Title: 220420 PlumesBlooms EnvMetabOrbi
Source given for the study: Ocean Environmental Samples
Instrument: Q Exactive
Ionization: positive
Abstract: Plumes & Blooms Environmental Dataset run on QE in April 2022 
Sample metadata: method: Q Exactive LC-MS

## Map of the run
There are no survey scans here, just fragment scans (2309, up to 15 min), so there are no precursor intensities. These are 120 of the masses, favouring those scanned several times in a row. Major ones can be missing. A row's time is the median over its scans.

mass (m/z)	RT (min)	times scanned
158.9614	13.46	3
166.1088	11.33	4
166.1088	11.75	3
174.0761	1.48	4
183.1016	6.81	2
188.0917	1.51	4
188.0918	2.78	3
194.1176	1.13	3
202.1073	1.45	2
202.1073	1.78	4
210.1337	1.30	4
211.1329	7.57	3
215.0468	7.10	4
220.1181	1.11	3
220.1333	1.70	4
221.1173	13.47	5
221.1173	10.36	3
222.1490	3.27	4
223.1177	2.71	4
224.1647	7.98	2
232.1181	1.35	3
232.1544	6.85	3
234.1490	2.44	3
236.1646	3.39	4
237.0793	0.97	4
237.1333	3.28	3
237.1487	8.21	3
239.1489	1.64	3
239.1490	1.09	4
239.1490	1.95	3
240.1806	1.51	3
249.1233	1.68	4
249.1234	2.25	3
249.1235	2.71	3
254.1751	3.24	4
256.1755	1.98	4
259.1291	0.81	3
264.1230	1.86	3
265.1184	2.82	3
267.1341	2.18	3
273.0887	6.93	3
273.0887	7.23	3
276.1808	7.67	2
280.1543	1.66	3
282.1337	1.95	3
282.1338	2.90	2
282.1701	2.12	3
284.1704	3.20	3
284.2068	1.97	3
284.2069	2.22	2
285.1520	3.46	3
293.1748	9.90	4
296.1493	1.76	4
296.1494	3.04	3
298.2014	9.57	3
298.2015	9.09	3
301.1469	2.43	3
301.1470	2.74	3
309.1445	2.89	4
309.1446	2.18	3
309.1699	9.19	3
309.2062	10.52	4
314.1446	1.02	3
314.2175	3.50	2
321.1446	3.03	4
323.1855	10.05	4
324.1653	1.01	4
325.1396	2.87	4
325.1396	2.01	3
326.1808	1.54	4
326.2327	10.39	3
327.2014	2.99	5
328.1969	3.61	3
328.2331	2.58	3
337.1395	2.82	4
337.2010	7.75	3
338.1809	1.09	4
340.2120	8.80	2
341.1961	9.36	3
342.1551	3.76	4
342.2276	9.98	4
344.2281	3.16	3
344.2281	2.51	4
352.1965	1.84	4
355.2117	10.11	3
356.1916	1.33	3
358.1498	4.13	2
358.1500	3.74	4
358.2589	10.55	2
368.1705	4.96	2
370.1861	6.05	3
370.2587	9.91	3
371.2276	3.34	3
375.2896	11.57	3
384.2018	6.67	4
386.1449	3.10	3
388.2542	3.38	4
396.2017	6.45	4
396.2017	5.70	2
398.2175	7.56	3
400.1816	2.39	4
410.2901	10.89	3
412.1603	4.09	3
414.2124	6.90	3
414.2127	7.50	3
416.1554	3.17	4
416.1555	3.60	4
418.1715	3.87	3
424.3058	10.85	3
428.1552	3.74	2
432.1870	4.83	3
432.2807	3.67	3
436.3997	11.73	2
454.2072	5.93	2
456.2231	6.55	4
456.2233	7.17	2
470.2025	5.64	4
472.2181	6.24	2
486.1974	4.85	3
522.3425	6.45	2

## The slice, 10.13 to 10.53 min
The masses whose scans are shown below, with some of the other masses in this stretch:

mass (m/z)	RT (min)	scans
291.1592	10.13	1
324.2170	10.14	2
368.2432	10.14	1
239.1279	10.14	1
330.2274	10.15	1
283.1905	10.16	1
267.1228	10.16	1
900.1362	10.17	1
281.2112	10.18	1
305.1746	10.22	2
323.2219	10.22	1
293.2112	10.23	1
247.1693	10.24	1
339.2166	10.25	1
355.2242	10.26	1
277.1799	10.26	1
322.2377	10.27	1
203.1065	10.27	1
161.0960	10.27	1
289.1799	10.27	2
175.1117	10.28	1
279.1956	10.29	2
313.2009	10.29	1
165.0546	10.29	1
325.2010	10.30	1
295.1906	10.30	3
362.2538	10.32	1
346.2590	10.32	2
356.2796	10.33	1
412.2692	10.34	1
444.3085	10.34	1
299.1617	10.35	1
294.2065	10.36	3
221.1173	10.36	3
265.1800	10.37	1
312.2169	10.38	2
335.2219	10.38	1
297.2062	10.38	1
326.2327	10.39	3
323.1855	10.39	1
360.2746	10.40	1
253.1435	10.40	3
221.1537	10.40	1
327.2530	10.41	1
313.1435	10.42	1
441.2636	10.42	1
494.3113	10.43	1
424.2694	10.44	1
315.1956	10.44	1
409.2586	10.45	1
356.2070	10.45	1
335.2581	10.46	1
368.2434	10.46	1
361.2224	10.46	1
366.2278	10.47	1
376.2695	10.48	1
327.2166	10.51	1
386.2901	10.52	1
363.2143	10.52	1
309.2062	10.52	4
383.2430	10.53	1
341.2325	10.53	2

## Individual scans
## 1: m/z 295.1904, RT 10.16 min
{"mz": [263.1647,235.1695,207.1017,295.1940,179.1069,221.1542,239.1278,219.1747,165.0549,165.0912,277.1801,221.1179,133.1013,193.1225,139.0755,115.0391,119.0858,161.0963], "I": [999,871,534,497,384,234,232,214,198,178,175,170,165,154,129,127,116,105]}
Composition C17H27O4+; not identified further.
Peak assignments: m/z 115.0391 C5H7O3+ | m/z 119.0858 C9H11+ | m/z 133.1013 C10H13+ | m/z 139.0755 C8H11O2+ | m/z 161.0963 C11H13O+ | m/z 165.0549 C9H9O3+ | m/z 165.0912 C10H13O2+ | m/z 179.1069 C11H15O2+ | m/z 193.1225 C12H17O2+ | m/z 207.1017 C12H15O3+ (loss of C5H12O) | m/z 219.1747 C15H23O+ (loss of C2H4O3) | m/z 221.1179 C13H17O3+ (loss of C4H10O) | m/z 221.1542 C14H21O2+ (loss of C3H6O2) | m/z 235.1695 C15H23O2+ (loss of C2H4O2) | m/z 239.1278 C13H19O4+ (loss of C4H8) | m/z 263.1647 C16H23O3+ (loss of CH4O) | m/z 277.1801 C17H25O3+ (loss of H2O) | m/z 295.1940 C17H27O4+ (precursor)

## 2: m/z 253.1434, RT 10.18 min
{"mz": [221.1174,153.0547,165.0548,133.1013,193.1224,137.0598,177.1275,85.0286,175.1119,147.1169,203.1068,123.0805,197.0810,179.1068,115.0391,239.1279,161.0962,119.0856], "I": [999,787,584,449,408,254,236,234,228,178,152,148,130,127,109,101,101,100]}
Composition C14H21O4+; not identified further.
Peak assignments: m/z 85.0286 C4H5O2+ | m/z 115.0391 C5H7O3+ | m/z 119.0856 C9H11+ | m/z 123.0805 C8H11O+ | m/z 133.1013 C10H13+ | m/z 137.0598 C8H9O2+ | m/z 147.1169 C11H15+ | m/z 153.0547 C8H9O3+ | m/z 161.0962 C11H13O+ (loss of C3H8O3) | m/z 165.0548 C9H9O3+ (loss of C5H12O) | m/z 175.1119 C12H15O+ (loss of C2H6O3) | m/z 177.1275 C12H17O+ (loss of C2H4O3) | m/z 179.1068 C11H15O2+ (loss of C3H6O2) | m/z 193.1224 C12H17O2+ (loss of C2H4O2) | m/z 197.0810 C10H13O4+ (loss of C4H8) | m/z 203.1068 C13H15O2+ | m/z 221.1174 C13H17O3+ (loss of CH4O) | m/z 239.1279 C13H19O4+ (loss of CH2)

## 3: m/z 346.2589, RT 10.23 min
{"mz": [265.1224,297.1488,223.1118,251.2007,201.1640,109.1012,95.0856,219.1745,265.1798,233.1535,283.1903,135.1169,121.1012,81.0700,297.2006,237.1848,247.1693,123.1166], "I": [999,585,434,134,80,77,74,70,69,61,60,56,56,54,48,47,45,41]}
Likely formula C18H32O5 ([M+NH4]+, ion C18H36NO5+). Much of the strong signal is not assigned to this ion.

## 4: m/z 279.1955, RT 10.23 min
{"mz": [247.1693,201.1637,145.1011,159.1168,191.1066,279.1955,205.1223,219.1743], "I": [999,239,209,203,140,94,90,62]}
Composition C17H27O3+; not identified further.
Peak assignments: m/z 145.1011 C11H13+ | m/z 159.1168 C12H15+ | m/z 191.1066 C12H15O2+ (loss of C5H12O) | m/z 201.1637 C15H21+ (loss of C2H6O3) | m/z 205.1223 C13H17O2+ (loss of C4H10O) | m/z 219.1743 C15H23O+ (loss of C2H4O2) | m/z 247.1693 C16H23O2+ (loss of CH4O) | m/z 279.1955 C17H27O3+ (precursor)

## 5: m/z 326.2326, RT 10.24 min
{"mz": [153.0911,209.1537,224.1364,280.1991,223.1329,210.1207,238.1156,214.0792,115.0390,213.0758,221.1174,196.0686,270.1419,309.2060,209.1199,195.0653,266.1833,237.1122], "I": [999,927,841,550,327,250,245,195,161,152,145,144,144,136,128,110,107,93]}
Composition C18H32NO4+; not identified further. Much of the strong signal is not assigned to this ion.

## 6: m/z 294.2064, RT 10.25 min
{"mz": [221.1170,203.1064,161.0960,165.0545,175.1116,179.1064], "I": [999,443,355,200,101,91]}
Composition C17H28NO3+; not identified further.
Peak assignments: m/z 161.0960 C11H13O+ | m/z 165.0545 C9H9O3+ | m/z 175.1116 C12H15O+ | m/z 179.1064 C11H15O2+ | m/z 221.1170 C13H17O3+ (loss of C4H11N)

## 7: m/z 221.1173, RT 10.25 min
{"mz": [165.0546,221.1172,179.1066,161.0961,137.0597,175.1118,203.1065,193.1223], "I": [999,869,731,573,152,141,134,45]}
Composition C13H17O3+; not identified further.
Peak assignments: m/z 137.0597 C8H9O2+ (loss of C5H8O) | m/z 161.0961 C11H13O+ (loss of C2H4O2) | m/z 165.0546 C9H9O3+ (loss of C4H8) | m/z 175.1118 C12H15O+ (loss of CH2O2) | m/z 179.1066 C11H15O2+ (loss of C2H2O) | m/z 193.1223 C12H17O2+ (loss of CO) | m/z 203.1065 C13H15O2+ (loss of H2O) | m/z 221.1172 C13H17O3+ (precursor)

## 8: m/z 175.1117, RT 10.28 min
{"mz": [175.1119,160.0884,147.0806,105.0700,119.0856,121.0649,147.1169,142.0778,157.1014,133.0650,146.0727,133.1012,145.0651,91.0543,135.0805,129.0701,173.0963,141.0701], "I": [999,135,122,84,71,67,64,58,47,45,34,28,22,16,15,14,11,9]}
Composition C12H15O+; not identified further.
Peak assignments: m/z 91.0543 C7H7+ (loss of C5H8O) | m/z 105.0700 C8H9+ (loss of C4H6O) | m/z 119.0856 C9H11+ (loss of C3H4O) | m/z 121.0649 C8H9O+ (loss of C4H6) | m/z 129.0701 C10H9+ (loss of C2H6O) | m/z 133.0650 C9H9O+ (loss of C3H6) | m/z 133.1012 C10H13+ (loss of C2H2O) | m/z 135.0805 C9H11O+ (loss of C3H4) | m/z 141.0701 C11H9+ | m/z 142.0778 C11H10+• | m/z 145.0651 C10H9O+ (loss of C2H6) | m/z 146.0727 C10H10O+• | m/z 147.0806 C10H11O+ (loss of C2H4) | m/z 147.1169 C11H15+ (loss of CO) | m/z 157.1014 C12H13+ (loss of H2O) | m/z 160.0884 C11H12O+• | m/z 175.1119 C12H15O+ (precursor)

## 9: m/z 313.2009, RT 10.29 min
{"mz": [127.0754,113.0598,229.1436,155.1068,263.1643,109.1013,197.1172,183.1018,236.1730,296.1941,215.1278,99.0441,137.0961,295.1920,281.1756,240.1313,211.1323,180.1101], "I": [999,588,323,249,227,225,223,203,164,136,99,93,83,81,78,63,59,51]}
Composition C17H29O5+; not identified further.
Peak assignments: m/z 99.0441 C5H7O2+ | m/z 109.1013 C8H13+ | m/z 113.0598 C6H9O2+ | m/z 127.0754 C7H11O2+ | m/z 137.0961 C9H13O+ | m/z 155.1068 C9H15O2+ | m/z 183.1018 C10H15O3+ | m/z 197.1172 C11H17O3+ | m/z 211.1323 C12H19O3+ | m/z 215.1278 C11H19O4+ (loss of C6H10O) | m/z 229.1436 C12H21O4+ (loss of C5H8O) | m/z 263.1643 C16H23O3+ | m/z 281.1756 C16H25O4+ (loss of CH4O)

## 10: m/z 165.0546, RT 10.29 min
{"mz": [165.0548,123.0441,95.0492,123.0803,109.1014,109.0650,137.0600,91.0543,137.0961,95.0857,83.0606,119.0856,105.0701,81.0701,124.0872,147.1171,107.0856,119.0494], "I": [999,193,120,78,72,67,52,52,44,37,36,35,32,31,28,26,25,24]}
Composition C9H9O3+; not identified further.
Peak assignments: m/z 81.0701 C6H9+ (loss of C3O3) | m/z 91.0543 C7H7+ (loss of C2H2O3) | m/z 95.0492 C6H7O+ (loss of C3H2O2) | m/z 109.0650 C7H9O+ (loss of C2O2) | m/z 119.0494 C8H7O+ (loss of CH2O2) | m/z 123.0441 C7H7O2+ (loss of C2H2O) | m/z 137.0600 C8H9O2+ (loss of CO) | m/z 165.0548 C9H9O3+ (precursor)

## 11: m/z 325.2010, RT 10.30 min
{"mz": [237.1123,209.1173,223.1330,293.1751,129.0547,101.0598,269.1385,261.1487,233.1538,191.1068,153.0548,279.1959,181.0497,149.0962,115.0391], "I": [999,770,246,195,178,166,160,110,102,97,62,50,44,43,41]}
Ion formula probably C18H29O5+.
Peak assignments: m/z 101.0598 C5H9O2+ | m/z 115.0391 C5H7O3+ | m/z 129.0547 C6H9O3+ | m/z 149.0962 C10H13O+ | m/z 153.0548 C8H9O3+ | m/z 181.0497 C9H9O4+ | m/z 191.1068 C12H15O2+ | m/z 209.1173 C12H17O3+ | m/z 223.1330 C13H19O3+ | m/z 233.1538 C15H21O2+ (loss of C3H8O3) | m/z 237.1123 C13H17O4+ (loss of C5H12O) | m/z 261.1487 C16H21O3+ | m/z 269.1385 C14H21O5+ (loss of C4H8) | m/z 279.1959 C17H27O3+ (loss of CH2O2) | m/z 293.1751 C17H25O4+ (loss of CH4O)

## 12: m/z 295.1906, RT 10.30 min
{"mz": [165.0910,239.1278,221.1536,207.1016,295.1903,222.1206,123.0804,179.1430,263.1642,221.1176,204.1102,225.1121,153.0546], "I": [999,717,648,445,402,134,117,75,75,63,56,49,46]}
Likely formula C17H26O4 ([M+H]+, ion C17H27O4+).
Peak assignments: m/z 123.0804 C8H11O+ | m/z 153.0546 C8H9O3+ | m/z 165.0910 C10H13O2+ | m/z 179.1430 C12H19O+ | m/z 207.1016 C12H15O3+ (loss of C5H12O) | m/z 221.1176 C13H17O3+ (loss of C4H10O) | m/z 221.1536 C14H21O2+ (loss of C3H6O2) | m/z 225.1121 C12H17O4+ (loss of C5H10) | m/z 239.1278 C13H19O4+ (loss of C4H8) | m/z 263.1642 C16H23O3+ (loss of CH4O) | m/z 295.1903 C17H27O4+ (precursor)

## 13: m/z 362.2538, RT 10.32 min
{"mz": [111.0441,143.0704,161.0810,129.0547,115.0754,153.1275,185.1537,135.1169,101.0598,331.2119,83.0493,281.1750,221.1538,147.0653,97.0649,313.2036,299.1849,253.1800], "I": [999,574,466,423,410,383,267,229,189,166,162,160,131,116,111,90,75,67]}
Composition C18H36NO6+; not identified further. Likely class: Fatty Acyls.
Peak assignments: m/z 83.0493 C5H7O+ | m/z 97.0649 C6H9O+ | m/z 101.0598 C5H9O2+ | m/z 111.0441 C6H7O2+ | m/z 115.0754 C6H11O2+ | m/z 129.0547 C6H9O3+ | m/z 135.1169 C10H15+ | m/z 143.0704 C7H11O3+ | m/z 147.0653 C6H11O4+ | m/z 153.1275 C10H17O+ | m/z 161.0810 C7H13O4+ | m/z 185.1537 C11H21O2+ | m/z 253.1800 C15H25O3+ | m/z 281.1750 C16H25O4+ | m/z 299.1849 C16H27O5+ | m/z 331.2119 C17H31O6+ (loss of CH5N)

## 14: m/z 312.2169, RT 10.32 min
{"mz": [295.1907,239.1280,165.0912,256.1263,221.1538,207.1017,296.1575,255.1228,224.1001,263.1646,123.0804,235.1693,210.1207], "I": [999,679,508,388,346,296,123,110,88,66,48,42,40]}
Composition C17H30NO4+; not identified further.
Peak assignments: m/z 123.0804 C8H11O+ | m/z 165.0912 C10H13O2+ | m/z 221.1538 C14H21O2+ (loss of C3H9NO2) | m/z 235.1693 C15H23O2+ (loss of C2H7NO2) | m/z 239.1280 C13H19O4+ (loss of C4H11N) | m/z 263.1646 C16H23O3+ | m/z 295.1907 C17H27O4+ (loss of NH3)

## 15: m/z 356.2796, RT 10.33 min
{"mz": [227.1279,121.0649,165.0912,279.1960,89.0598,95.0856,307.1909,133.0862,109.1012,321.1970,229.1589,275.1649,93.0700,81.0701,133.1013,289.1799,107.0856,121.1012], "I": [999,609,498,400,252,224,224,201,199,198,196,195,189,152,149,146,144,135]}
Likely formula C20H34O4 ([M+NH4]+, ion C20H38NO4+).
Peak assignments: m/z 81.0701 C6H9+ | m/z 93.0700 C7H9+ | m/z 95.0856 C7H11+ | m/z 107.0856 C8H11+ | m/z 109.1012 C8H13+ | m/z 121.0649 C8H9O+ | m/z 121.1012 C9H13+ | m/z 133.1013 C10H13+ | m/z 165.0912 C10H13O2+ | m/z 227.1279 C12H19O4+ | m/z 279.1960 C17H27O3+

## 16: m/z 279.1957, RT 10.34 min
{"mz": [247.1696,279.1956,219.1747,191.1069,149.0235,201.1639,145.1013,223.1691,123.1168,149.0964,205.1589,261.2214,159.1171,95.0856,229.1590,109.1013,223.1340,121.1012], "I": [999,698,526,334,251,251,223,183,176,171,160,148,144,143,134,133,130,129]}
Level 3: related to the [M+H]+ ion of Methyl jasmonate, CCC=CCC1C(=O)CCC1CC(=O)OC, with +C4H6 (+54.0470 Da). Likely C17H26O3, observed as [M+H]+. Treat the relationship as a lead only.
Peak assignments: m/z 95.0856 C7H11+ | m/z 109.1013 C8H13+ | m/z 121.1012 C9H13+ | m/z 123.1168 C9H15+ | m/z 145.1013 C11H13+ | m/z 149.0964 C10H13O+ | m/z 159.1171 C12H15+ | m/z 191.1069 C12H15O2+ (loss of C5H12O) | m/z 201.1639 C15H21+ (loss of C2H6O3) | m/z 205.1589 C14H21O+ (loss of C3H6O2) | m/z 219.1747 C15H23O+ (loss of C2H4O2) | m/z 223.1340 C13H19O3+ (loss of C4H8) | m/z 229.1590 C16H21O+ | m/z 247.1696 C16H23O2+ (loss of CH4O) | m/z 279.1956 C17H27O3+ (precursor)

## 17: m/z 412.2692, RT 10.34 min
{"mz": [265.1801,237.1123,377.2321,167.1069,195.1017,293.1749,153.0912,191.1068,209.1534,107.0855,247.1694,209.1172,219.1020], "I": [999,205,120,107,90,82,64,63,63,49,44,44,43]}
Likely formula C22H34O6 ([M+NH4]+, ion C22H38NO6+).
Peak assignments: m/z 107.0855 C8H11+ | m/z 153.0912 C9H13O2+ | m/z 167.1069 C10H15O2+ | m/z 191.1068 C12H15O2+ | m/z 195.1017 C11H15O3+ | m/z 209.1172 C12H17O3+ | m/z 209.1534 C13H21O2+ | m/z 219.1020 C13H15O3+ | m/z 237.1123 C13H17O4+ | m/z 247.1694 C16H23O2+ | m/z 265.1801 C16H25O3+ | m/z 293.1749 C17H25O4+ | m/z 377.2321 C22H33O5+ (loss of H2O + NH3)

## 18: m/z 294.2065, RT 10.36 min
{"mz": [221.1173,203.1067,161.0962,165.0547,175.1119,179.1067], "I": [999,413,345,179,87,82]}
Composition C17H28NO3+; not identified further. Likely class: Benzene and substituted derivatives.
Peak assignments: m/z 161.0962 C11H13O+ | m/z 165.0547 C9H9O3+ | m/z 175.1119 C12H15O+ | m/z 179.1067 C11H15O2+ | m/z 221.1173 C13H17O3+ (loss of C4H11N)

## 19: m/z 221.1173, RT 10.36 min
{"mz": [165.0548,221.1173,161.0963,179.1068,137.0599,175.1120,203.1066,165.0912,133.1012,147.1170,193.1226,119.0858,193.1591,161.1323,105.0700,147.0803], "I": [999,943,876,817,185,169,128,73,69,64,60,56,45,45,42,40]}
Composition C13H17O3+; not identified further.
Peak assignments: m/z 105.0700 C8H9+ | m/z 119.0858 C9H11+ | m/z 133.1012 C10H13+ (loss of C3H4O3) | m/z 137.0599 C8H9O2+ (loss of C5H8O) | m/z 147.0803 C10H11O+ (loss of C3H6O2) | m/z 147.1170 C11H15+ (loss of C2H2O3) | m/z 161.0963 C11H13O+ (loss of C2H4O2) | m/z 165.0548 C9H9O3+ (loss of C4H8) | m/z 165.0912 C10H13O2+ (loss of C3H4O) | m/z 175.1120 C12H15O+ (loss of CH2O2) | m/z 179.1068 C11H15O2+ (loss of C2H2O) | m/z 193.1226 C12H17O2+ (loss of CO) | m/z 203.1066 C13H15O2+ (loss of H2O) | m/z 221.1173 C13H17O3+ (precursor)

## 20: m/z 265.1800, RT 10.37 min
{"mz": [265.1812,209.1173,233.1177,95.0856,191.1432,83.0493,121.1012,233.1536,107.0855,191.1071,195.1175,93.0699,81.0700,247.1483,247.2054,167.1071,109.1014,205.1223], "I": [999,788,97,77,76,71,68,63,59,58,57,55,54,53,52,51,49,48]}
Composition C16H25O3+; not identified further.
Peak assignments: m/z 81.0700 C6H9+ | m/z 83.0493 C5H7O+ | m/z 93.0699 C7H9+ | m/z 95.0856 C7H11+ | m/z 107.0855 C8H11+ | m/z 109.1014 C8H13+ | m/z 121.1012 C9H13+ | m/z 167.1071 C10H15O2+ (loss of C6H10O) | m/z 191.1071 C12H15O2+ (loss of C4H10O) | m/z 191.1432 C13H19O+ (loss of C3H6O2) | m/z 195.1175 C15H15+ | m/z 205.1223 C13H17O2+ (loss of C3H8O) | m/z 209.1173 C12H17O3+ (loss of C4H8) | m/z 233.1536 C15H21O2+ (loss of CH4O) | m/z 265.1812 C16H25O3+ (precursor)

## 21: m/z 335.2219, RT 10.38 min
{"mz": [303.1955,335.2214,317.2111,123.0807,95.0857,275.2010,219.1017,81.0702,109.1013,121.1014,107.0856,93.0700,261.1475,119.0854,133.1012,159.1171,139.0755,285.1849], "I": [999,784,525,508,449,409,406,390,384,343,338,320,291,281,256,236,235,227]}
Composition C20H31O4+; not identified further.
Peak assignments: m/z 81.0702 C6H9+ | m/z 93.0700 C7H9+ | m/z 95.0857 C7H11+ | m/z 107.0856 C8H11+ | m/z 109.1013 C8H13+ | m/z 119.0854 C9H11+ | m/z 121.1014 C9H13+ | m/z 123.0807 C8H11O+ | m/z 133.1012 C10H13+ | m/z 139.0755 C8H11O2+ | m/z 159.1171 C12H15+ | m/z 219.1017 C13H15O3+ | m/z 275.2010 C18H27O2+ (loss of C2H4O2) | m/z 285.1849 C19H25O2+ | m/z 303.1955 C19H27O3+ (loss of CH4O) | m/z 317.2111 C20H29O3+ (loss of H2O) | m/z 335.2214 C20H31O4+ (precursor)

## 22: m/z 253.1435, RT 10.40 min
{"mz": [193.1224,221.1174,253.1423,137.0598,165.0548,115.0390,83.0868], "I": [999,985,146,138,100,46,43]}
Likely formula C14H20O4 ([M+H]+, ion C14H21O4+).
Peak assignments: m/z 115.0390 C5H7O3+ | m/z 137.0598 C8H9O2+ | m/z 165.0548 C9H9O3+ (loss of C5H12O) | m/z 193.1224 C12H17O2+ (loss of C2H4O2) | m/z 221.1174 C13H17O3+ (loss of CH4O) | m/z 253.1423 C14H21O4+ (precursor)
Candidates for C14H20O4 [M+H]+, with the chance of each: COC(=O)CCC(=O)C1=C(C)C(=O)CCC1(C)C (in silico): 0.09 | COC(=O)C1(C)CC2C(=O)CC1(C)C(=O)C2(C)C: 0.07 | not listed: 0.84

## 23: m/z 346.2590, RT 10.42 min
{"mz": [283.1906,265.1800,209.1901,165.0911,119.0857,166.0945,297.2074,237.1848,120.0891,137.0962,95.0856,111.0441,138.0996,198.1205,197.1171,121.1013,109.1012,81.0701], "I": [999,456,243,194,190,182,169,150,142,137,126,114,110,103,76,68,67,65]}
Likely formula C18H32O5 ([M+NH4]+, ion C18H36NO5+).
Peak assignments: m/z 81.0701 C6H9+ | m/z 95.0856 C7H11+ | m/z 109.1012 C8H13+ | m/z 111.0441 C6H7O2+ | m/z 119.0857 C9H11+ | m/z 121.1013 C9H13+ | m/z 137.0962 C9H13O+ | m/z 165.0911 C10H13O2+ | m/z 209.1901 C14H25O+ | m/z 237.1848 C15H25O2+ | m/z 265.1800 C16H25O3+ | m/z 283.1906 C16H27O4+

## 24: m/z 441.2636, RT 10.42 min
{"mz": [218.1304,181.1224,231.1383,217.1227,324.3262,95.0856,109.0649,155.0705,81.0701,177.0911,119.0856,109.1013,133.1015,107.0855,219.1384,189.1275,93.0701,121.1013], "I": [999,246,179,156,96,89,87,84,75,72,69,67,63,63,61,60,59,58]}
Composition C27H37O5+; not identified further.
Peak assignments: m/z 81.0701 C6H9+ | m/z 93.0701 C7H9+ | m/z 95.0856 C7H11+ | m/z 107.0855 C8H11+ | m/z 109.0649 C7H9O+ | m/z 109.1013 C8H13+ | m/z 119.0856 C9H11+ | m/z 121.1013 C9H13+ | m/z 133.1015 C10H13+ | m/z 155.0705 C8H11O3+ | m/z 177.0911 C11H13O2+ | m/z 181.1224 C11H17O2+ | m/z 189.1275 C13H17O+ | m/z 217.1227 C14H17O2+ | m/z 218.1304 C14H18O2+• | m/z 219.1384 C14H19O2+ | m/z 231.1383 C15H19O2+

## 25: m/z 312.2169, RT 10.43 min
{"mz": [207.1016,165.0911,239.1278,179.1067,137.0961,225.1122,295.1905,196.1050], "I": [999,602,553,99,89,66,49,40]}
Likely formula C17H26O4 ([M+NH4]+, ion C17H30NO4+).
Peak assignments: m/z 137.0961 C9H13O+ | m/z 165.0911 C10H13O2+ | m/z 179.1067 C11H15O2+ | m/z 225.1122 C12H17O4+ (loss of C5H13N) | m/z 239.1278 C13H19O4+ (loss of C4H11N) | m/z 295.1905 C17H27O4+ (loss of NH3)

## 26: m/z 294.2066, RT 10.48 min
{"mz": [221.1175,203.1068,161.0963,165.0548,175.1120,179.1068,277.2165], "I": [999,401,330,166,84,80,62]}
Composition C17H28NO3+; not identified further. Likely class: Benzene and substituted derivatives.
Peak assignments: m/z 161.0963 C11H13O+ | m/z 165.0548 C9H9O3+ | m/z 175.1120 C12H15O+ | m/z 179.1068 C11H15O2+ | m/z 221.1175 C13H17O3+ (loss of C4H11N)

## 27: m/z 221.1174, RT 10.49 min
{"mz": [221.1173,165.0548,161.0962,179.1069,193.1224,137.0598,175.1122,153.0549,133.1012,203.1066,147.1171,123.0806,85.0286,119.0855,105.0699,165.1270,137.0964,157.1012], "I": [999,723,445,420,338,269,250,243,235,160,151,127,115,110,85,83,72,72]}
Composition C13H17O3+; not identified further.
Peak assignments: m/z 85.0286 C4H5O2+ | m/z 105.0699 C8H9+ | m/z 119.0855 C9H11+ | m/z 123.0806 C8H11O+ (loss of C5H6O2) | m/z 133.1012 C10H13+ (loss of C3H4O3) | m/z 137.0598 C8H9O2+ (loss of C5H8O) | m/z 137.0964 C9H13O+ (loss of C4H4O2) | m/z 147.1171 C11H15+ (loss of C2H2O3) | m/z 153.0549 C8H9O3+ (loss of C5H8) | m/z 157.1012 C12H13+ (loss of CH2O2 + H2O) | m/z 161.0962 C11H13O+ (loss of C2H4O2) | m/z 165.0548 C9H9O3+ (loss of C4H8) | m/z 165.1270 C11H17O+ (loss of C2O2) | m/z 175.1122 C12H15O+ (loss of CH2O2) | m/z 179.1069 C11H15O2+ (loss of C2H2O) | m/z 193.1224 C12H17O2+ (loss of CO) | m/z 203.1066 C13H15O2+ (loss of H2O) | m/z 221.1173 C13H17O3+ (precursor)

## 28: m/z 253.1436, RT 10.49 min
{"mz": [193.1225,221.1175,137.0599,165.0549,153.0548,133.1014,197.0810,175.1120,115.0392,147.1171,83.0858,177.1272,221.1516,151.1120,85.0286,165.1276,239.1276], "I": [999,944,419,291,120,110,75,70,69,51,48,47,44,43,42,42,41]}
Likely formula C14H20O4 ([M+H]+, ion C14H21O4+).
Peak assignments: m/z 83.0858 C6H11+ | m/z 85.0286 C4H5O2+ | m/z 115.0392 C5H7O3+ | m/z 133.1014 C10H13+ | m/z 137.0599 C8H9O2+ | m/z 147.1171 C11H15+ | m/z 151.1120 C10H15O+ | m/z 153.0548 C8H9O3+ | m/z 165.0549 C9H9O3+ (loss of C5H12O) | m/z 165.1276 C11H17O+ (loss of C3H4O3) | m/z 175.1120 C12H15O+ (loss of C2H6O3) | m/z 177.1272 C12H17O+ (loss of C2H4O3) | m/z 193.1225 C12H17O2+ (loss of C2H4O2) | m/z 197.0810 C10H13O4+ (loss of C4H8) | m/z 221.1175 C13H17O3+ (loss of CH4O) | m/z 239.1276 C13H19O4+ (loss of CH2)

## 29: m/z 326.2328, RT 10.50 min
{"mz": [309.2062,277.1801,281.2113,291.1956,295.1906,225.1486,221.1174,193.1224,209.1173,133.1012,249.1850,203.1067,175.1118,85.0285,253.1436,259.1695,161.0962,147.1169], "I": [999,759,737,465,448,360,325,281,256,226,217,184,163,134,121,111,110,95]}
Likely formula C18H28O4 ([M+NH4]+, ion C18H32NO4+).
Peak assignments: m/z 85.0285 C4H5O2+ | m/z 133.1012 C10H13+ | m/z 147.1169 C11H15+ | m/z 161.0962 C11H13O+ | m/z 175.1118 C12H15O+ | m/z 193.1224 C12H17O2+ | m/z 209.1173 C12H17O3+ | m/z 225.1486 C13H21O3+ | m/z 249.1850 C16H25O2+ (loss of C2H7NO2) | m/z 253.1436 C14H21O4+ (loss of C4H11N) | m/z 259.1695 C17H23O2+ | m/z 277.1801 C17H25O3+ | m/z 281.2113 C17H29O3+ (loss of CH3NO) | m/z 291.1956 C18H27O3+ (loss of H2O + NH3) | m/z 295.1906 C17H27O4+ (loss of CH5N) | m/z 309.2062 C18H29O4+ (loss of NH3)

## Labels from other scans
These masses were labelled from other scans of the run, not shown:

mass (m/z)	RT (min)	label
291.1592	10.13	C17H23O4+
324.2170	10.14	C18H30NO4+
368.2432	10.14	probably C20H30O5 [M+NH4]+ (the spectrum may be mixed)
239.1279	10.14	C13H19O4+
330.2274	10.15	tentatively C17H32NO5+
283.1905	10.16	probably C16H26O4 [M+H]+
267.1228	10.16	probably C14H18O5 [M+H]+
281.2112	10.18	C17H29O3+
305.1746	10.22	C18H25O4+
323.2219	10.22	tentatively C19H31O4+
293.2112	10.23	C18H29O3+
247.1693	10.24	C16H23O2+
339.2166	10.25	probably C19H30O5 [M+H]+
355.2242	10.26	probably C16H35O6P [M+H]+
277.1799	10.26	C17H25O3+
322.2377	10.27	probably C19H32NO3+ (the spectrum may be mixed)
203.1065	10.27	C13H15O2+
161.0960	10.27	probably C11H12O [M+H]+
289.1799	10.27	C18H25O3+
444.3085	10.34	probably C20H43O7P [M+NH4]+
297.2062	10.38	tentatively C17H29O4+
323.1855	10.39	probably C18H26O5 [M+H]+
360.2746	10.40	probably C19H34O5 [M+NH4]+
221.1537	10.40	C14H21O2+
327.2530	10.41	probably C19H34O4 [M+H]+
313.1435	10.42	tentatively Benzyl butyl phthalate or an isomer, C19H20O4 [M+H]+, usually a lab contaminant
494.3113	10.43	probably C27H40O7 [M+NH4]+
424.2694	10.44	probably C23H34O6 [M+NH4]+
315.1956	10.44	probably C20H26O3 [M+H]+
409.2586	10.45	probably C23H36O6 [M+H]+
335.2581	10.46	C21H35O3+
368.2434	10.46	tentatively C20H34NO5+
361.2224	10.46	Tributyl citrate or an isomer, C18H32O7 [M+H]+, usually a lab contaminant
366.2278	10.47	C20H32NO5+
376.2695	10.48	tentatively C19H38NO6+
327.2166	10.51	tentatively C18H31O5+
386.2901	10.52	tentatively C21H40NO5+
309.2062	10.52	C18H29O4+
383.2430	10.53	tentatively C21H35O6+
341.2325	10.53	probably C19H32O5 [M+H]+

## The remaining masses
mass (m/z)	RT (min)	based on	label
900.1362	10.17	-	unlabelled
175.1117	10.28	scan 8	C12H15O+
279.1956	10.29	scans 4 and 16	probably C17H26O3 [M+H]+
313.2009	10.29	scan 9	C17H29O5+
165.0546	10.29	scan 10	C9H9O3+
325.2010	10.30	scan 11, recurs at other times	tentatively C18H29O5+ (perhaps background, or a peak's tail)
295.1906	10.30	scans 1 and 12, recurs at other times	probably C17H26O4 [M+H]+ (perhaps background, or a peak's tail)
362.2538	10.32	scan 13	C18H36NO6+
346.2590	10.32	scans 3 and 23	probably C18H32O5 [M+NH4]+ (the spectrum may be mixed)
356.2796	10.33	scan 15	probably C20H34O4 [M+NH4]+
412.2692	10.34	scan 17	probably C22H34O6 [M+NH4]+
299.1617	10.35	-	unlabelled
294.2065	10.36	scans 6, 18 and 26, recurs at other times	C17H28NO3+ (perhaps background, or a peak's tail)
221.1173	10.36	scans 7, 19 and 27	C13H17O3+
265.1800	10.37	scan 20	C16H25O3+
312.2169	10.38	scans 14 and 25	probably C17H26O4 [M+NH4]+
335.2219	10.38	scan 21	C20H31O4+
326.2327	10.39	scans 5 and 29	probably C18H28O4 [M+NH4]+
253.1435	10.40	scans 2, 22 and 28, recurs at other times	probably C14H20O4 [M+H]+ (perhaps background, or a peak's tail)
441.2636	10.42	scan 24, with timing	probably [M+H-2H2O]+ of the molecule that gives 494.3113 (C27H40O7)
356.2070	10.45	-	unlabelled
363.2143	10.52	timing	probably [M+Na]+ of the molecule that gives 341.2325 (C19H32O5)

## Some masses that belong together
- At 10.43 min, 2 masses probably come from one molecule, C27H40O7: 494.3113 [M+NH4]+ and 441.2636 [M+H-2H2O]+.
- At 10.53 min, 2 masses probably come from one molecule, C19H32O5: 341.2325 [M+H]+ and 363.2143 [M+Na]+.